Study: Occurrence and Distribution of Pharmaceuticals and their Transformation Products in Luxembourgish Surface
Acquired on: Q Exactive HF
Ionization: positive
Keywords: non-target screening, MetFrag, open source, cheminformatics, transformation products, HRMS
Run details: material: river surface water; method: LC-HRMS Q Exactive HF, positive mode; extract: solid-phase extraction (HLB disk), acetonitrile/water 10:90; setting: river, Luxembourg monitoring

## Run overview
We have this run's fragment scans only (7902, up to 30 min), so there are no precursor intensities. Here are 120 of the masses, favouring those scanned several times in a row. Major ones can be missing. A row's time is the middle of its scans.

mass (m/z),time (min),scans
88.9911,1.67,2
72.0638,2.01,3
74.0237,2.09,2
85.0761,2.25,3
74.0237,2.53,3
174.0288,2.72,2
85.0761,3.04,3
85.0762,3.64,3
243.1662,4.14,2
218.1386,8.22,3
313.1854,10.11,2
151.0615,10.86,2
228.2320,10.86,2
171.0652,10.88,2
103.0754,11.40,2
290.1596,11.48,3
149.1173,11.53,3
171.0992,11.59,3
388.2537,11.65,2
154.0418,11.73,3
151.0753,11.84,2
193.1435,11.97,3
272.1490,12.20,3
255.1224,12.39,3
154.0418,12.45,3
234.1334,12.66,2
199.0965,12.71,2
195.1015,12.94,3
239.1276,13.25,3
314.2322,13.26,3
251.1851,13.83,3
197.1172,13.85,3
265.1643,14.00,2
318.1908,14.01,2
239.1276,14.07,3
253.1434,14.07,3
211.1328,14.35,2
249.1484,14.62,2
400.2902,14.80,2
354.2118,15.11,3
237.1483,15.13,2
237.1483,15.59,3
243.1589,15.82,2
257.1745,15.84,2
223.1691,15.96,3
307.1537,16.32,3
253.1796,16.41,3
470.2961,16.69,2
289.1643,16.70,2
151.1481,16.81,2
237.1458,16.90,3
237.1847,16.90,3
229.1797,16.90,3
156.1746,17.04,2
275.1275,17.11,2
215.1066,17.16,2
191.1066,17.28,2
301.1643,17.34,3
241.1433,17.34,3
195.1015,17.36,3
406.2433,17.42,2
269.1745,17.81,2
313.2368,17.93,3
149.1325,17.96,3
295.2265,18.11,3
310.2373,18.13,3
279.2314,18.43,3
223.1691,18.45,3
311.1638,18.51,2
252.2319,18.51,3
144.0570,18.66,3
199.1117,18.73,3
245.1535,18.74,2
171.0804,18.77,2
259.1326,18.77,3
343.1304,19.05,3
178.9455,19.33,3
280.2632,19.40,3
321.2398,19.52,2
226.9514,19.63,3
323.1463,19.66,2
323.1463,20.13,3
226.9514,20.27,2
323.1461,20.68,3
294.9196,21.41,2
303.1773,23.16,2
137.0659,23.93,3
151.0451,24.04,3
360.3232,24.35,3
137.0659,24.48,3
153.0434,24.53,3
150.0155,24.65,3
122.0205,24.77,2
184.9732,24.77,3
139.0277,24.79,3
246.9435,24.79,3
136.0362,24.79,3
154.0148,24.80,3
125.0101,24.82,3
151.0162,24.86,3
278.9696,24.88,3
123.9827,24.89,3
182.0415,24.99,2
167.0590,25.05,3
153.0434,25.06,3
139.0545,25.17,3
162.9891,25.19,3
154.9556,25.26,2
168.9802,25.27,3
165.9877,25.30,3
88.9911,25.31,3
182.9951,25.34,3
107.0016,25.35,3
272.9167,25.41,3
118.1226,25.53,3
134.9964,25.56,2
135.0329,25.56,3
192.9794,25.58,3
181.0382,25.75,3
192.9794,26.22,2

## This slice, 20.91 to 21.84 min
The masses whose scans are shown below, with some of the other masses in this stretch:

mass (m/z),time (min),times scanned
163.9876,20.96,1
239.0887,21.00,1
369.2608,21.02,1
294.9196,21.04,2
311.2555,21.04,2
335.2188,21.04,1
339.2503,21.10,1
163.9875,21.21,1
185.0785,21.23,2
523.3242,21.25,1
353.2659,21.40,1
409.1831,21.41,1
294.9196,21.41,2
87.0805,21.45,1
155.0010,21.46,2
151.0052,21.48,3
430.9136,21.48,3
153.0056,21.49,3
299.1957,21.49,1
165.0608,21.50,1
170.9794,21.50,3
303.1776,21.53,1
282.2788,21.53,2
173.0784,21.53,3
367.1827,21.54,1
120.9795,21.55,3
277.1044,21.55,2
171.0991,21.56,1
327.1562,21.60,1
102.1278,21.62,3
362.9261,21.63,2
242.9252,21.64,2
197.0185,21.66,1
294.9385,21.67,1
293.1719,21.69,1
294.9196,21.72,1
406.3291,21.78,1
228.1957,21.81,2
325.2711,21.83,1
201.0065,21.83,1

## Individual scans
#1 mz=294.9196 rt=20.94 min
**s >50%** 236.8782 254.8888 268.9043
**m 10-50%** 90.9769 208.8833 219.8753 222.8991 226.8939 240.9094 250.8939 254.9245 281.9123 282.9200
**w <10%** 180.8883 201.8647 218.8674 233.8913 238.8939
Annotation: Likely inorganic or metal-containing ion. (p = 0.80)

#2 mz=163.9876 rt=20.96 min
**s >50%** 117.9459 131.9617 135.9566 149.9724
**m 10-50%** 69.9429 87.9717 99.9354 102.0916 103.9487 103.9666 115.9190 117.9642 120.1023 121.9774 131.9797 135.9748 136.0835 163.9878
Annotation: Likely inorganic or metal-containing ion. (p = 0.80)

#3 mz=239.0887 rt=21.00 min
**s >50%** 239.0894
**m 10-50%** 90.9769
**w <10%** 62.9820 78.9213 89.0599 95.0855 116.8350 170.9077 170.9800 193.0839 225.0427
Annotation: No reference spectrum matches. Formula: undetermined. Neutral losses: CH2O2 to 193.0839. Fragments with one fitting formula: 95.0855 C7H11+, 89.0599 C4H9O2+. Possible markers: 89.0599 (polyethylene glycol unit).

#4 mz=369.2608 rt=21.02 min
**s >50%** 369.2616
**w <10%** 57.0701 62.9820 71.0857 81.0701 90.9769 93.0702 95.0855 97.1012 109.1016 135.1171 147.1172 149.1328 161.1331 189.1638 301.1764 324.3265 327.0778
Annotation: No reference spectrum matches. Formula: undetermined. Fragments with one fitting formula: 161.1331 C12H17+, 147.1172 C11H15+, 135.1171 C10H15+, 109.1016 C8H13+, 71.0857 C5H11+.

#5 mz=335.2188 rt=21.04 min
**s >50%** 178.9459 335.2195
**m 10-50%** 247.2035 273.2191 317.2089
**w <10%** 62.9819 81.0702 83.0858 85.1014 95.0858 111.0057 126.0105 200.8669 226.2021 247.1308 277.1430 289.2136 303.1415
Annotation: Ion C18H32NaO4+, likely [M+Na]+ of C18H32O4; structure open. (p = 0.85)

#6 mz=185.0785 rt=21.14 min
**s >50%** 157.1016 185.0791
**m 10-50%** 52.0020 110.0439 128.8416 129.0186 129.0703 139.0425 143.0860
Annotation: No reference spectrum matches. Formula: undetermined.

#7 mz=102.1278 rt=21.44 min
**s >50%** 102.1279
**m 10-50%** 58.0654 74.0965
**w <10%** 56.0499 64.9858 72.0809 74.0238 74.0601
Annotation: Ion C6H16N+, likely [M+H]+ of C6H15N; structure open. (p = 0.95).
Possible structures for C6H15N [M+H]+ (probability): Triethylamine, CCN(CC)CC 55% | hexylamine, CCCCCCN 4% | not listed 41%

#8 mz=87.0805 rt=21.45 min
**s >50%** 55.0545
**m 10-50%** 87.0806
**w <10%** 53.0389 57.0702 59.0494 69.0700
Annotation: Ion C5H11O+, likely [M+H]+ of C5H10O; structure open. (p = 1.00). Likely class: Organooxygen compounds.
Possible structures for C5H10O [M+H]+ (probability): Pentanal, CCCCC=O 6% | 2-Pentanone, CCCC(C)=O 5% | Isovaleraldehyde, CC(C)CC=O 5% | not listed 84%

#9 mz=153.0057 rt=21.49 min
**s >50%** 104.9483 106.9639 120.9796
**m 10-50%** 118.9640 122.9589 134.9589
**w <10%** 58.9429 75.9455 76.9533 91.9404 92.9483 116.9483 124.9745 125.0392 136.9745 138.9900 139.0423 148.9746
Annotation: Likely inorganic or metal-containing ion. (p = 0.80)

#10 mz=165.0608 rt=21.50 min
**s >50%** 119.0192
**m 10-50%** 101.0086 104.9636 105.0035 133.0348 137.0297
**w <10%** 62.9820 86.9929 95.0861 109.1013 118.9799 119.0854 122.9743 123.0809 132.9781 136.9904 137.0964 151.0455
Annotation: Probably not a sample metabolite as such: magnesium adduct ion, MgC4H13O5+. (p = 0.94)

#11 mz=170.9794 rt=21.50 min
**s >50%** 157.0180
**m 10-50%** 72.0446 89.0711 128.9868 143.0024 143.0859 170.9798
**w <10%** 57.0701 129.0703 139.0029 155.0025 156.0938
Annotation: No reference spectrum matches. Formula: undetermined.

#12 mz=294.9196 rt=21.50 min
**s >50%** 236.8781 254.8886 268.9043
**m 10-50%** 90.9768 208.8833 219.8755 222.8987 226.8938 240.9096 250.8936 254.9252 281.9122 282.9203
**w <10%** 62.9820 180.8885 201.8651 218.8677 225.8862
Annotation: Likely inorganic or metal-containing ion. (p = 0.80)

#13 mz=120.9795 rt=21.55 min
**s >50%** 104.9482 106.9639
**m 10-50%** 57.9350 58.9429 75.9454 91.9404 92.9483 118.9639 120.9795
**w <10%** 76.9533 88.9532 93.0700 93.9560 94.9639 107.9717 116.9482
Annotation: Likely inorganic or metal-containing ion. (p = 0.80)

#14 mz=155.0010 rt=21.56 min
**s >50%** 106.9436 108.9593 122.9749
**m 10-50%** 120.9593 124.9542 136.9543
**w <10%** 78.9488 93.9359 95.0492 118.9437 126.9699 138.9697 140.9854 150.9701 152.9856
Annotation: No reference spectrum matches. Formula: undetermined. Neutral losses: CH4O to 122.9749, C2H6O to 108.9593.

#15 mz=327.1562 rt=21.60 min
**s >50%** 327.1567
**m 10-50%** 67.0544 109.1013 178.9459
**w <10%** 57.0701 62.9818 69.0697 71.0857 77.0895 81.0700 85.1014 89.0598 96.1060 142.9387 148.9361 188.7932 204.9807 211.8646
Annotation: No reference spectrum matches. Formula: undetermined. Fragments with one fitting formula: 109.1013 C8H13+, 81.0700 C6H9+, 71.0857 C5H11+, 67.0544 C5H7+, 57.0701 C4H9+.

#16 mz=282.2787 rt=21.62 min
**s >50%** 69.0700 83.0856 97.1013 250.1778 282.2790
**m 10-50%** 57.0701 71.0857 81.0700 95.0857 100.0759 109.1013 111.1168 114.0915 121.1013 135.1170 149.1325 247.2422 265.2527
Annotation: The ion is C18H36NO+. (p = 0.99)

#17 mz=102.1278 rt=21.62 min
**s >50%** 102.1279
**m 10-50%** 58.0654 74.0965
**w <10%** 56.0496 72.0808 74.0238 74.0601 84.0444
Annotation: Ion C6H16N+, likely [M+H]+ of C6H15N; structure open. (p = 0.96).
Possible structures for C6H15N [M+H]+ (probability): Triethylamine, CCN(CC)CC 55% | hexylamine, CCCCCCN 4% | not listed 41%

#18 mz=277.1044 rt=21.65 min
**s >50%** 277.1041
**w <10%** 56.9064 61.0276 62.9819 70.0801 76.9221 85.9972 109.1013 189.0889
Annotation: Tentative composition C13H18NaO5+. (p = 0.52).
Possible structures for C13H18O5 [M+Na]+ (probability): dimethyl (2E)-9-oxocyclonon-2-ene-1,2-dicarboxylate, COC(=O)C1=CCCCCCC(=O)C1C(=O)OC 20% | not listed 80%

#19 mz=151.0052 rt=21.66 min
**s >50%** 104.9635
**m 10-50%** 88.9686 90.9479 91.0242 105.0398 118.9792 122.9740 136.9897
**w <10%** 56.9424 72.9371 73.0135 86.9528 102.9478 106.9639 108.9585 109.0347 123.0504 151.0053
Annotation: Probably not a sample metabolite as such: iron adduct ion, FeC3H11O3+. (p = 0.97)

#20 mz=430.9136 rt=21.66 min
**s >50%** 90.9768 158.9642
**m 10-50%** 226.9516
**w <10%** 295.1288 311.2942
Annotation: Likely salt cluster ion. (p = 0.84)

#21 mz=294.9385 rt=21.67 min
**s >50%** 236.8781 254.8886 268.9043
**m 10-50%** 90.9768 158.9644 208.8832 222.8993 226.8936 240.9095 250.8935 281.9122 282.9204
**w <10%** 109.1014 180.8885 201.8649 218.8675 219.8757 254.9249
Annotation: Likely salt cluster ion. (p = 0.80)

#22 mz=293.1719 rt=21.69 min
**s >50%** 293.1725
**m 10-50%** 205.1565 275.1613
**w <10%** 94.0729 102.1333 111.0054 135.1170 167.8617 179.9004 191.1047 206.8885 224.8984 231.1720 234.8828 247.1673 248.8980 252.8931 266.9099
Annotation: Tentative composition C15H26NaO4+. (p = 0.73)

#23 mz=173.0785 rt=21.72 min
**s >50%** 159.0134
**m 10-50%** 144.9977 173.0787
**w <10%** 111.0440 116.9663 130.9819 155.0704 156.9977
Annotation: Tentative composition C6H14NaO4+. Another ion of the same compound would help confirm this. Some main peaks are unassigned, so the spectrum may be mixed.

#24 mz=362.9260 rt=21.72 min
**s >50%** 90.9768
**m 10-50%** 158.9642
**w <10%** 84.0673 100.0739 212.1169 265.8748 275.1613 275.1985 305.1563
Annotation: Likely salt cluster ion. (p = 0.65)

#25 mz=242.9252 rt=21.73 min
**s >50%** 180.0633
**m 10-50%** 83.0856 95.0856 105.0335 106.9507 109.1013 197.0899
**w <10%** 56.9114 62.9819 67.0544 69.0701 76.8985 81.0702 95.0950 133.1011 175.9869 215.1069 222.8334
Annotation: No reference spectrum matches. Formula: undetermined.

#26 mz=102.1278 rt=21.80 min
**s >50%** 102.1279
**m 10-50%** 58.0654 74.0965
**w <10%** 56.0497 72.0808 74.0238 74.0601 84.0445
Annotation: Ion C6H16N+, likely [M+H]+ of C6H15N; structure open. (p = 0.96). Likely class: Organonitrogen compounds.
Possible structures for C6H15N [M+H]+ (probability): Triethylamine, CCN(CC)CC 55% | hexylamine, CCCCCCN 4% | not listed 41%

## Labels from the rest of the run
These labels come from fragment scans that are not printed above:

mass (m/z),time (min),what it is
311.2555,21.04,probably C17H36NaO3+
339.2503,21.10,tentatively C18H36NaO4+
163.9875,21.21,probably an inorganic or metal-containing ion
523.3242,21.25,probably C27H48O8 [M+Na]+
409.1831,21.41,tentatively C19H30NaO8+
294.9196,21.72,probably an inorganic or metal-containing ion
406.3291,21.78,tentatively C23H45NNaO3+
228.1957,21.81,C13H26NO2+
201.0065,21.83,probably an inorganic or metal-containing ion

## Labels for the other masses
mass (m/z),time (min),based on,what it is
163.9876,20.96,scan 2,probably an inorganic or metal-containing ion
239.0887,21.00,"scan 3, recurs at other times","unknown (perhaps background, or a peak's tail)"
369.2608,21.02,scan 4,unknown
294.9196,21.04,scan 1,probably an inorganic or metal-containing ion
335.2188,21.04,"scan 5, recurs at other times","probably C18H32O4 [M+Na]+ (perhaps background, or a peak's tail)"
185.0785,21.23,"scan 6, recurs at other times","unknown (perhaps background, or a peak's tail)"
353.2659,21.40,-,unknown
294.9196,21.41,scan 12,probably an inorganic or metal-containing ion
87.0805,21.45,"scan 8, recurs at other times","probably C5H10O [M+H]+ (perhaps background, or a peak's tail)"
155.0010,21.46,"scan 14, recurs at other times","unknown (perhaps background, or a peak's tail)"
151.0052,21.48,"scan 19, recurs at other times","probably an iron adduct ion (perhaps background, or a peak's tail)"
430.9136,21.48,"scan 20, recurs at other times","probably a salt cluster ion (perhaps background, or a peak's tail)"
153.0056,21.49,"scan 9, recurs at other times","probably an inorganic or metal-containing ion (perhaps background, or a peak's tail)"
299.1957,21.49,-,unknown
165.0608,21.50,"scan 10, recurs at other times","probably a magnesium adduct ion (perhaps background, or a peak's tail)"
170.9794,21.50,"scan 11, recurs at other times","unknown (perhaps background, or a peak's tail)"
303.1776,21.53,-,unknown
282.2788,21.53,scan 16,C18H36NO+
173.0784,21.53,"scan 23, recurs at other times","tentatively C6H14NaO4+ (the spectrum may be mixed) (perhaps background, or a peak's tail)"
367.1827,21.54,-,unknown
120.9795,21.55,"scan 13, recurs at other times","probably an inorganic or metal-containing ion (perhaps background, or a peak's tail)"
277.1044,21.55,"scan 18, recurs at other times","tentatively C13H18NaO5+ (perhaps background, or a peak's tail)"
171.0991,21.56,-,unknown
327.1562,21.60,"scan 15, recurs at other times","unknown (perhaps background, or a peak's tail)"
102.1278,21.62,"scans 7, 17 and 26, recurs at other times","probably C6H15N [M+H]+ (perhaps background, or a peak's tail)"
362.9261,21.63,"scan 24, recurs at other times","probably a salt cluster ion (perhaps background, or a peak's tail)"
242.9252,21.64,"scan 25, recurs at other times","unknown (perhaps background, or a peak's tail)"
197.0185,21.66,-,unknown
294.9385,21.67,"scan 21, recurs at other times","probably a salt cluster ion (perhaps background, or a peak's tail)"
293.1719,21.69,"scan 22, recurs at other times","tentatively C15H26NaO4+ (perhaps background, or a peak's tail)"
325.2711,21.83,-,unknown